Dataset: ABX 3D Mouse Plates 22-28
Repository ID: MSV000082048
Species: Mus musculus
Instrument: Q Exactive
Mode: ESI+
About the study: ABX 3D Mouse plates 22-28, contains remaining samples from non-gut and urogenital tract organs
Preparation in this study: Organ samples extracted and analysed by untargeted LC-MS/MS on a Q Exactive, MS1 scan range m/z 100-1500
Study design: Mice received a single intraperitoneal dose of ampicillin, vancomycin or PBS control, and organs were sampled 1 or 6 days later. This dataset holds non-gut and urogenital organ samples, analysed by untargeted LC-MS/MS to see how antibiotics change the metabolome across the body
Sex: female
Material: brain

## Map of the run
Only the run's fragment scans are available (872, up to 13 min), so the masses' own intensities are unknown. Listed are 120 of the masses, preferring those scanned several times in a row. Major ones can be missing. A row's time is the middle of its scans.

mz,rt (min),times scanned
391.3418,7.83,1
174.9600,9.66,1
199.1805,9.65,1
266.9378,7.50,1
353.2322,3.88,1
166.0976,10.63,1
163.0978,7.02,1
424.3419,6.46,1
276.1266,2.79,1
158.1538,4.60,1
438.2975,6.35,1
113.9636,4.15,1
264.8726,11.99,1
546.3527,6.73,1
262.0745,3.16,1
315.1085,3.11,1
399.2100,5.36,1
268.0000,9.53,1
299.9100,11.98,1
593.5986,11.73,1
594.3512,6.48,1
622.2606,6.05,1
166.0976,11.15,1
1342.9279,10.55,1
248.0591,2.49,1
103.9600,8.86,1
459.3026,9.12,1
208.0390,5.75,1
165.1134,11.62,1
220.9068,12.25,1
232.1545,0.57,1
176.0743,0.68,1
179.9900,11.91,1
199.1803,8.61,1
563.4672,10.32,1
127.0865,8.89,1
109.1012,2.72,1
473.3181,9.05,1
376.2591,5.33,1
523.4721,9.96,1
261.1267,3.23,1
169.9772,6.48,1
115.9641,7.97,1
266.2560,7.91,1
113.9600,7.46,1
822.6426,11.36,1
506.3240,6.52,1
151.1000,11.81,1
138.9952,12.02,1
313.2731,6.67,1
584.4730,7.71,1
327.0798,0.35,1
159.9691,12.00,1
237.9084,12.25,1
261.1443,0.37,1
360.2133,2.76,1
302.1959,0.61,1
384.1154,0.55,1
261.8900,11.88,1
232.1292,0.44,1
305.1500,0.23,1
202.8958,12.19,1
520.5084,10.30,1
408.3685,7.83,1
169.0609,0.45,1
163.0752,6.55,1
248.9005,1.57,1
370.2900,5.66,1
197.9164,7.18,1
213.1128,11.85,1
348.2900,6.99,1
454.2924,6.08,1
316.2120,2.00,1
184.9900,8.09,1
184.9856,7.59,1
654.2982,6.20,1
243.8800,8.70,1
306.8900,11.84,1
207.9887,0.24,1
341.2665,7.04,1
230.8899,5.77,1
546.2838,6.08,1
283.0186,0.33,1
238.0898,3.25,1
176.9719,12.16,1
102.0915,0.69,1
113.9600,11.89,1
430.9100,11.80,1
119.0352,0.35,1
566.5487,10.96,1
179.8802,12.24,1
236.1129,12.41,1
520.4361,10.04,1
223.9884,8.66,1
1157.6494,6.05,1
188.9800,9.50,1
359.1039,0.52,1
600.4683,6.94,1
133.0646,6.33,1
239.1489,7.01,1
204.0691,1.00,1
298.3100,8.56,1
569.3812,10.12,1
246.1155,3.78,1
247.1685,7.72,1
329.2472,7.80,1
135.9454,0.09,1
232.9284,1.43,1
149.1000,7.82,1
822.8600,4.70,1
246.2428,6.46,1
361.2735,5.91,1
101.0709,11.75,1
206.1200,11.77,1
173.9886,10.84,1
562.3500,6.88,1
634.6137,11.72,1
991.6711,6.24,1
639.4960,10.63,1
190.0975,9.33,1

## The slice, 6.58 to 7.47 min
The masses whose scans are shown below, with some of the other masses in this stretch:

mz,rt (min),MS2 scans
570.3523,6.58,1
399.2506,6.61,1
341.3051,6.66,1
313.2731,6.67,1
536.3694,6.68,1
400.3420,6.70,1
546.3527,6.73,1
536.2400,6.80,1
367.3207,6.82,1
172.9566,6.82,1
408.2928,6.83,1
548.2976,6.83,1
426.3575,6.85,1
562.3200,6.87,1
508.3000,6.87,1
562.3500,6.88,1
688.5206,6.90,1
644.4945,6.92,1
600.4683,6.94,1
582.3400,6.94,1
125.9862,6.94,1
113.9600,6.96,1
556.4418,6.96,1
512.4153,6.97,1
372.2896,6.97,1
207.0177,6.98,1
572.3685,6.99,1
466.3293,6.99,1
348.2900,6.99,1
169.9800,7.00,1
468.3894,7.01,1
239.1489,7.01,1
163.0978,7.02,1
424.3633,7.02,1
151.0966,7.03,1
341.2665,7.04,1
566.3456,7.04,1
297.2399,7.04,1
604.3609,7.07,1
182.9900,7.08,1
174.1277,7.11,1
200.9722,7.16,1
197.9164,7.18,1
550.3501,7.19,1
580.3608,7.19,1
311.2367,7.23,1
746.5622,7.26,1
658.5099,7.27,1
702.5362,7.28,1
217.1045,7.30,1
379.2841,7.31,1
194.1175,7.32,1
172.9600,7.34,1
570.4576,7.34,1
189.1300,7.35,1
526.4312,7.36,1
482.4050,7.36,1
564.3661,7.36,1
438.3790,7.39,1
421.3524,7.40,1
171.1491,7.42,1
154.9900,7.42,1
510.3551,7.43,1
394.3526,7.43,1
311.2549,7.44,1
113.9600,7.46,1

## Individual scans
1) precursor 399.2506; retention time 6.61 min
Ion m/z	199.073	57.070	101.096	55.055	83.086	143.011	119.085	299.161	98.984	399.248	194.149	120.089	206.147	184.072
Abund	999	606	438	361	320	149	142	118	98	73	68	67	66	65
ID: Fragments: 199.073 C6H16O5P+, 143.011 C2H8O5P+, 101.096 C6H13O+, 83.086 C6H11+, 57.070 C4H9+, 55.055 C4H7+. Best structure, with high confidence: Tri(butoxyethyl)phosphate, CCCCOCCOP(=O)(OCCOCCCC)OCCOCCCC (C18H39O7P, [M+H]+). Confidence 0.95. Likely class: Organic phosphoric acids and derivatives.
Ranked candidates for C18H39O7P [M+H]+:
- Tri(butoxyethyl)phosphate, CCCCOCCOP(=O)(OCCOCCCC)OCCOCCCC, p=0.95
- other, p=0.05

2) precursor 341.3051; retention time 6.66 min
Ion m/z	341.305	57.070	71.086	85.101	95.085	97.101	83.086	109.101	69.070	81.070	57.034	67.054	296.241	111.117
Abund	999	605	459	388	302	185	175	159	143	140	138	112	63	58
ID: Assigned ions: 97.101 C7H13+, 95.085 C7H11+, 85.101 C6H13+, 83.086 C6H11+, 71.086 C5H11+, 57.070 C4H9+. Composition C21H41O3+; not identified further. Confidence 1.00. Likely class: Glycerolipids.

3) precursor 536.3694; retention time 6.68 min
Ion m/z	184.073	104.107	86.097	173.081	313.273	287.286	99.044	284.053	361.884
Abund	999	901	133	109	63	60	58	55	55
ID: Assigned ions: 184.073 C5H15NO4P+, 104.107 C5H14NO+, 86.097 C5H12N+. lysophosphatidylcholine; LPC 19:1; C27H54NO7P; [M+H]+.

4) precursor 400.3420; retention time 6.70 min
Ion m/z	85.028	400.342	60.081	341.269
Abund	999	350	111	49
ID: Composition C23H46NO4+; not identified further. Confidence 1.00. Likely class: Fatty Acyls.

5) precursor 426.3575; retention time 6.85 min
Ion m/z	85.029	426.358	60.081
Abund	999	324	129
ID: Peaks explained: 85.029 C4H5O2+, 60.081 C3H10N+. Composition C25H48NO4+; not identified further. Confidence 1.00. Likely class: Fatty Acyls.

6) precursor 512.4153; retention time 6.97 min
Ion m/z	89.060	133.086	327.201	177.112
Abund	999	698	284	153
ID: Fragments: 327.201 C14H31O8+, 177.112 C8H17O4+, 133.086 C6H13O3+, 89.060 C4H9O2+. Likely formula C26H54O8 ([M+NH4]+, ion C26H58NO8+). Confidence 0.96. Likely class: Organooxygen compounds.

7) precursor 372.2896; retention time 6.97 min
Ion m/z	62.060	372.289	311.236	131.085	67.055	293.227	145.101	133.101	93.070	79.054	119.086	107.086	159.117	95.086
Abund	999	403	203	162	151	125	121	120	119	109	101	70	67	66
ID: Assigned product ions: 311.236 C22H31O+, 293.227 C22H29+, 145.101 C11H13+, 131.085 C10H11+, 67.055 C5H7+, 62.060 C2H8NO+. Fragments are those of a N-acylethanolamine. Mass fits NAE 22:6, C24H37NO2, as [M+H]+. Double-bond position and branching are not determined.

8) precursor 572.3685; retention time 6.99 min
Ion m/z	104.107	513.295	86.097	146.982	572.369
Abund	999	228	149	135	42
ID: Assigned product ions: 513.295 C25H47NaO7P+, 104.107 C5H14NO+, 86.097 C5H12N+. Likely formula C28H56NO7P ([M+Na]+, ion C28H56NNaO7P+). Confidence 0.98. Likely class: Glycerophospholipids.

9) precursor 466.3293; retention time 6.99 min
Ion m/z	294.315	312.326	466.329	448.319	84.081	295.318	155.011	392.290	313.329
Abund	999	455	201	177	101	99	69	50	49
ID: Assigned ions: 448.319 C23H47NO5P+, 312.326 C20H42NO+, 294.315 C20H40N+, 155.011 C3H8O5P+, 84.081 C5H10N+. Likely formula C23H48NO6P ([M+H]+, ion C23H49NO6P+). Confidence 0.95. Likely class: Glycerophospholipids.

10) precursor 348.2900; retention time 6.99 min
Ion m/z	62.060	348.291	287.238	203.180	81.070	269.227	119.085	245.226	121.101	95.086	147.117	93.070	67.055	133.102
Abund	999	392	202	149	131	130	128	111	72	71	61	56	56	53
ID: Fragments: 287.238 C20H31O+, 269.227 C20H29+, 203.180 C15H23+, 119.085 C9H11+, 81.070 C6H9+, 62.060 C2H8NO+. [M+H]+ of NAE 20:4, C22H37NO2 (rule-based lipid annotation). The chain is known only by its carbons and double bonds.

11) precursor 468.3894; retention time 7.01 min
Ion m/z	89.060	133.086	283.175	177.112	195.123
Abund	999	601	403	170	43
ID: Fragment formulas: 283.175 C12H27O7+, 195.123 C8H19O5+. Likely formula C24H50O7 ([M+NH4]+, ion C24H54NO7+). Confidence 0.90. Likely class: Organooxygen compounds.
Ranked candidates for C24H50O7 [M+NH4]+:
- Hexaethylene glycol monododecyl ether, CCCCCCCCCCCCOCCOCCOCCOCCOCCOCCO, p=0.15
- CCCCCCCCCCC(C)OCCOCCOCCOCCOCCOCCO (in silico), p=0.05
- CCCCCCCC(CCCC)OCCOCCOCCOCCOCCOCCO, p=0.04
- other, p=0.76

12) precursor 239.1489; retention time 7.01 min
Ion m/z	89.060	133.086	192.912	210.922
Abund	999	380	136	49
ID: Peaks explained: 133.086 C6H13O3+, 89.060 C4H9O2+. Composition C10H23O6+; not identified further. Confidence 1.00. Likely class: Organooxygen compounds. Possibly formed in the source.

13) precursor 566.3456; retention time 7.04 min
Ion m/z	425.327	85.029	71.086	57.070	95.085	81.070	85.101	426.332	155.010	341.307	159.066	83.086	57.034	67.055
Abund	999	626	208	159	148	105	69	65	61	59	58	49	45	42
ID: Fragments: 425.327 C25H45O5+, 85.029 C4H5O2+, 71.086 C5H11+, 57.070 C4H9+. Composition C27H53NO9P+; not identified further. Confidence 0.96. Likely class: Glycerophospholipids.

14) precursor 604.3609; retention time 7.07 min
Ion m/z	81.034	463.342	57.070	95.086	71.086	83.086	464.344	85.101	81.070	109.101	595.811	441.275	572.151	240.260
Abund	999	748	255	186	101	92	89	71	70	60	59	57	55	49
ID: Assigned ions: 463.342 C28H47O5+, 81.034 C5H5O+. Composition C30H55NO9P+; not identified further. Confidence 0.94. Likely class: Glycerophospholipids.

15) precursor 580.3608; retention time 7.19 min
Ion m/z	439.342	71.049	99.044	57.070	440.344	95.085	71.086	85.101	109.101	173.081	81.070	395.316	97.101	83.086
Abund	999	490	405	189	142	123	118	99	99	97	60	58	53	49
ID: Fragments: 439.342 C26H47O5+, 99.044 C5H7O2+, 71.049 C4H7O+. Composition C28H55NO9P+; not identified further. Confidence 1.00. Likely class: Glycerophospholipids.

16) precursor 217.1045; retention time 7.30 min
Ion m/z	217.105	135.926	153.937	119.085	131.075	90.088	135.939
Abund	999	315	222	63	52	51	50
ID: Reads as inorganic or metal-containing ion. This scan alone may not settle the call. Confidence 0.78.

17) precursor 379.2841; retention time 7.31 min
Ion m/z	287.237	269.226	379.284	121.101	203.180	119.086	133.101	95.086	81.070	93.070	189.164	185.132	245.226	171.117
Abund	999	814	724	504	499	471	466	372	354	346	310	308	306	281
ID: Fragments: 287.237 C20H31O+, 269.226 C20H29+. Likely formula C23H38O4 ([M+H]+, ion C23H39O4+). Confidence 0.99. Likely class: Glycerolipids.

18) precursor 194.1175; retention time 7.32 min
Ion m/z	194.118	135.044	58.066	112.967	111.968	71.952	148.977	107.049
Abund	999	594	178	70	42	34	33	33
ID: Composition C11H16NO2+; not identified further. This scan alone may not settle the call. Confidence 0.98.
Ranked candidates for C11H16NO2 [M]+:
- (4-carboxyphenyl)methyl-trimethylazanium, C[N+](C)(C)Cc1ccc(C(=O)O)cc1, p=0.34
- other, p=0.66

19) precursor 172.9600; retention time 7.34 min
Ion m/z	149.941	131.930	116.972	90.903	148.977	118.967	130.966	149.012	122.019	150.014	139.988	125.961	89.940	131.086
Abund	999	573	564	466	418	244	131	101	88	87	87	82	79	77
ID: Reads as inorganic or metal-containing ion. Confidence 0.80.

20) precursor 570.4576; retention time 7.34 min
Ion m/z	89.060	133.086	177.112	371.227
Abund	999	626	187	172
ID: Assigned ions: 177.112 C8H17O4+, 133.086 C6H13O3+, 89.060 C4H9O2+. Likely formula C29H60O9 ([M+NH4]+, ion C29H64NO9+). Confidence 0.96. Likely class: Organooxygen compounds.
Ranked candidates for C29H60O9 [M+NH4]+:
- CCCCCCCCCCCC(C)OCCOCCOCCOCCOCCOCCOCCOCCO, p=0.26
- CCCCCCCCCCCCCOCCOCCOCCOCCOCCOCCOCCOCCO, p=0.14
- CCCCCCCCCCC(CC)OCCOCCOCCOCCOCCOCCOCCOCCO (in silico), p=0.04
- CCCCCCC(CCCCCC)OCCOCCOCCOCCOCCOCCOCCOCCO (in silico), p=0.03
- other, p=0.53

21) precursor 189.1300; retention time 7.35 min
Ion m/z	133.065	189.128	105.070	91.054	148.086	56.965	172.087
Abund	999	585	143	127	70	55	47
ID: Fragments: 133.065 C9H9O+, 105.070 C8H9+, 91.054 C7H7+. Likely formula C13H16O ([M+H]+, ion C13H17O+). Confidence 0.80.

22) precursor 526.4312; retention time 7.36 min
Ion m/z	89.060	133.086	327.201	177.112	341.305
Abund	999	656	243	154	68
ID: Likely formula C27H56O8 ([M+NH4]+, ion C27H60NO8+). Confidence 0.98. Likely class: Organooxygen compounds.
Ranked candidates for C27H56O8 [M+NH4]+:
- CCCCCCCCCCCCCOCCOCCOCCOCCOCCOCCOCCO, p=0.19
- CCCCCCCCCCCC(C)OCCOCCOCCOCCOCCOCCOCCO (in silico), p=0.10
- other, p=0.71

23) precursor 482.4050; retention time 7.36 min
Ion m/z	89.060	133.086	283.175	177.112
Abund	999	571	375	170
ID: Likely formula C25H52O7 ([M+NH4]+, ion C25H56NO7+). Confidence 0.93. Likely class: Organooxygen compounds.
Ranked candidates for C25H52O7 [M+NH4]+:
- CCCCCCCCCCCCCOCCOCCOCCOCCOCCOCCO, p=0.28
- CCCCCCCCCCCC(C)OCCOCCOCCOCCOCCOCCO (in silico), p=0.06
- other, p=0.66

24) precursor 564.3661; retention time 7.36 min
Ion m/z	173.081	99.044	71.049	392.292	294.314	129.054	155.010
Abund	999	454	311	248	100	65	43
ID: Assigned product ions: 392.292 C20H43NO4P+, 173.081 C8H13O4+, 99.044 C5H7O2+, 71.049 C4H7O+. Tentative composition C28H55NO8P+.

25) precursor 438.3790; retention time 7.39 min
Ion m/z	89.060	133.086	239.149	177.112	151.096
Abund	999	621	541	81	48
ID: Assigned product ions: 239.149 C10H23O6+, 151.096 C6H15O4+. Likely formula C23H48O6 ([M+NH4]+, ion C23H52NO6+). Confidence 0.89. Likely class: Organooxygen compounds.
Ranked candidates for C23H48O6 [M+NH4]+:
- 2-[2-[2-[2-(2-tridecoxyethoxy)ethoxy]ethoxy]ethoxy]ethanol, CCCCCCCCCCCCCOCCOCCOCCOCCOCCO, p=0.20
- CCCCCCCCCCCC(C)OCCOCCOCCOCCOCCO (in silico), p=0.11
- other, p=0.69

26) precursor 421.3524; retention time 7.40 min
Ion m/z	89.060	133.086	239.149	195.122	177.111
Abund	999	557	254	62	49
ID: Appears at about the same time as scan 25, and the two masses fit one molecule, C23H48O6, as [M+NH4]+ there and [M+H]+ here. That would make the ion C23H49O6+.
Ranked candidates for C23H48O6 [M+H]+:
- 2-[2-[2-[2-(2-tridecoxyethoxy)ethoxy]ethoxy]ethoxy]ethanol, CCCCCCCCCCCCCOCCOCCOCCOCCOCCO, p=0.16
- CCCCCCCCCCCC(C)OCCOCCOCCOCCOCCO (in silico), p=0.08
- other, p=0.76

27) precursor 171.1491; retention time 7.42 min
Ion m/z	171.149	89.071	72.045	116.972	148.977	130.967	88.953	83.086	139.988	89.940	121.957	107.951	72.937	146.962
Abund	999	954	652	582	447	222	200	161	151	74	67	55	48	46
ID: Assigned product ions: 89.071 C3H9N2O+, 72.045 C3H6NO+. [M+H]+ of C9H18N2O; best candidate, uncertain: 3-Cyclohexyl-1,1-dimethylurea, CN(C)C(=O)NC1CCCCC1. Confidence 0.57.
Ranked candidates for C9H18N2O [M+H]+:
- 3-Cyclohexyl-1,1-dimethylurea, CN(C)C(=O)NC1CCCCC1, p=0.57
- other, p=0.43

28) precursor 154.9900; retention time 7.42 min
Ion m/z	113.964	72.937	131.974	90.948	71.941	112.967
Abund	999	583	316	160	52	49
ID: Reads as inorganic or metal-containing ion. Confidence 0.80.

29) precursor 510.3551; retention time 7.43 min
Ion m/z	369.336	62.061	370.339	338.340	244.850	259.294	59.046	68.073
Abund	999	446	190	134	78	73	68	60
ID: Peaks explained: 369.336 C23H45O3+, 62.061 C2H8NO+. [M+H]+ of LPE 20:0, C25H52NO7P (rule-based lipid annotation). The spectrum gives chain length, not branching or attachment site.

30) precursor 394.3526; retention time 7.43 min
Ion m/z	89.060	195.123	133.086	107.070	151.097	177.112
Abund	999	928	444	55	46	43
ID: Assigned ions: 195.123 C8H19O5+, 107.070 C4H11O3+. Likely formula C21H44O5 ([M+NH4]+, ion C21H48NO5+). Confidence 0.98. Likely class: Organooxygen compounds.
Ranked candidates for C21H44O5 [M+NH4]+:
- 2-[2-[2-(2-tridecoxyethoxy)ethoxy]ethoxy]ethanol, CCCCCCCCCCCCCOCCOCCOCCOCCO, p=0.13
- 2-[2-[2-(2-tridecan-7-yloxyethoxy)ethoxy]ethoxy]ethanol, CCCCCCC(CCCCCC)OCCOCCOCCOCCO, p=0.06
- CCCCCCCCCCCC(C)OCCOCCOCCOCCO (in silico), p=0.04
- other, p=0.77

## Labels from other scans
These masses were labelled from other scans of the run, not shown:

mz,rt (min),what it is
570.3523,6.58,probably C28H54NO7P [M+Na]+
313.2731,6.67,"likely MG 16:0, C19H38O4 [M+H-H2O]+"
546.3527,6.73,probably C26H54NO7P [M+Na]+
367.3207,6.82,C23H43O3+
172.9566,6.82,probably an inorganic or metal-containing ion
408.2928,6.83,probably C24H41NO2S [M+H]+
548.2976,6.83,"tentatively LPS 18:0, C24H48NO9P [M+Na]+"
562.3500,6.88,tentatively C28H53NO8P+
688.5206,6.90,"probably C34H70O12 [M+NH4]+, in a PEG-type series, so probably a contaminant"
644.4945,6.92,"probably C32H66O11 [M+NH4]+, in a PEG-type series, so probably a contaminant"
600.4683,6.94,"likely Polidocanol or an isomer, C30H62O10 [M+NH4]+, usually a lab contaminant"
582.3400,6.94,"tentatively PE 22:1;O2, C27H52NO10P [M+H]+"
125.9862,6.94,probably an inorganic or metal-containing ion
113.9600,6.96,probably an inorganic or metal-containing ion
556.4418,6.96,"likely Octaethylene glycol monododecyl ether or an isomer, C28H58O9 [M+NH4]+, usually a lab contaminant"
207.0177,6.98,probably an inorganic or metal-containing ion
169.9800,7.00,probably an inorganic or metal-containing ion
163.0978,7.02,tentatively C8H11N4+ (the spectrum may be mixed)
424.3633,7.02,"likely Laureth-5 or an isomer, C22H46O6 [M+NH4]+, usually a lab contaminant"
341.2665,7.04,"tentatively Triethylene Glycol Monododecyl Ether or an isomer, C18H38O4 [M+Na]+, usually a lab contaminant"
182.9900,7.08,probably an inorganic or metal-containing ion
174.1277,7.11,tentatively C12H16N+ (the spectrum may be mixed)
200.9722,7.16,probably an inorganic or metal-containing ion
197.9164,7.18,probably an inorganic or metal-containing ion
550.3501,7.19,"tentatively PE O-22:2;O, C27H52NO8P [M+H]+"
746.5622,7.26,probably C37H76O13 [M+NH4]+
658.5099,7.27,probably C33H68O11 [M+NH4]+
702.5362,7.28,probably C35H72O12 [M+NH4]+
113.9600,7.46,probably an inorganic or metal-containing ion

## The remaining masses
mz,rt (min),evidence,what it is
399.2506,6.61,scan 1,"Tri(butoxyethyl)phosphate, C18H39O7P [M+H]+, usually a lab contaminant"
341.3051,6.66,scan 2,C21H41O3+
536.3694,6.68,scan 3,"LPC 19:1, C27H54NO7P [M+H]+"
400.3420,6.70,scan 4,C23H46NO4+
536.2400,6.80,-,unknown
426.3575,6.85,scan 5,C25H48NO4+
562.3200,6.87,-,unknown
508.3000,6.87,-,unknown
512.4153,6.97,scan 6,"probably C26H54O8 [M+NH4]+, in a PEG-type series, so probably a contaminant"
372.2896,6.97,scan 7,"NAE 22:6, C24H37NO2 [M+H]+"
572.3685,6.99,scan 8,probably C28H56NO7P [M+Na]+
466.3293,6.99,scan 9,probably C23H48NO6P [M+H]+
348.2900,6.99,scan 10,"NAE 20:4, C22H37NO2 [M+H]+"
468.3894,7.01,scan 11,"probably C24H50O7 [M+NH4]+, in a PEG-type series, so probably a contaminant"
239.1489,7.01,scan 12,C10H23O6+
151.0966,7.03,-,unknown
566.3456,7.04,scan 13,C27H53NO9P+
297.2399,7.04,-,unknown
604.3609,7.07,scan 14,C30H55NO9P+
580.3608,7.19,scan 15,C28H55NO9P+
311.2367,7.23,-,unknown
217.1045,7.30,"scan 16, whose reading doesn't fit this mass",unknown
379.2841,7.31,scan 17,probably C23H38O4 [M+H]+
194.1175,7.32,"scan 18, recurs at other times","probably C11H16NO2+ (perhaps background, or a peak's tail)"
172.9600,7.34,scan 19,probably an inorganic or metal-containing ion
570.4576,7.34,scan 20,"probably C29H60O9 [M+NH4]+, in a PEG-type series, so probably a contaminant"
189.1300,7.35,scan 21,probably C13H16O [M+H]+
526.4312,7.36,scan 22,"probably C27H56O8 [M+NH4]+, in a PEG-type series, so probably a contaminant"
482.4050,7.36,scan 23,"probably C25H52O7 [M+NH4]+, in a PEG-type series, so probably a contaminant"
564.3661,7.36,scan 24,tentatively C28H55NO8P+
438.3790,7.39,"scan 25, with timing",probably [M+NH4]+ of the molecule that gives 421.3524 (C23H48O6)
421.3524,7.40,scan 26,probably C23H48O6 [M+H]+
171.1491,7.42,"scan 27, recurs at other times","tentatively 3-Cyclohexyl-1,1-dimethylurea, C9H18N2O [M+H]+ (perhaps background, or a peak's tail)"
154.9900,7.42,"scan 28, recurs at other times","probably an inorganic or metal-containing ion (perhaps background, or a peak's tail)"
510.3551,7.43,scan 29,"LPE 20:0, C25H52NO7P [M+H]+"
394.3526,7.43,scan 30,"probably C21H44O5 [M+NH4]+, in a PEG-type series, so probably a contaminant"
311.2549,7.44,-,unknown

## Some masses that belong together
- At 7.40 min, 2 masses probably come from one molecule, C23H48O6: 421.3524 [M+H]+ and 438.3790 [M+NH4]+.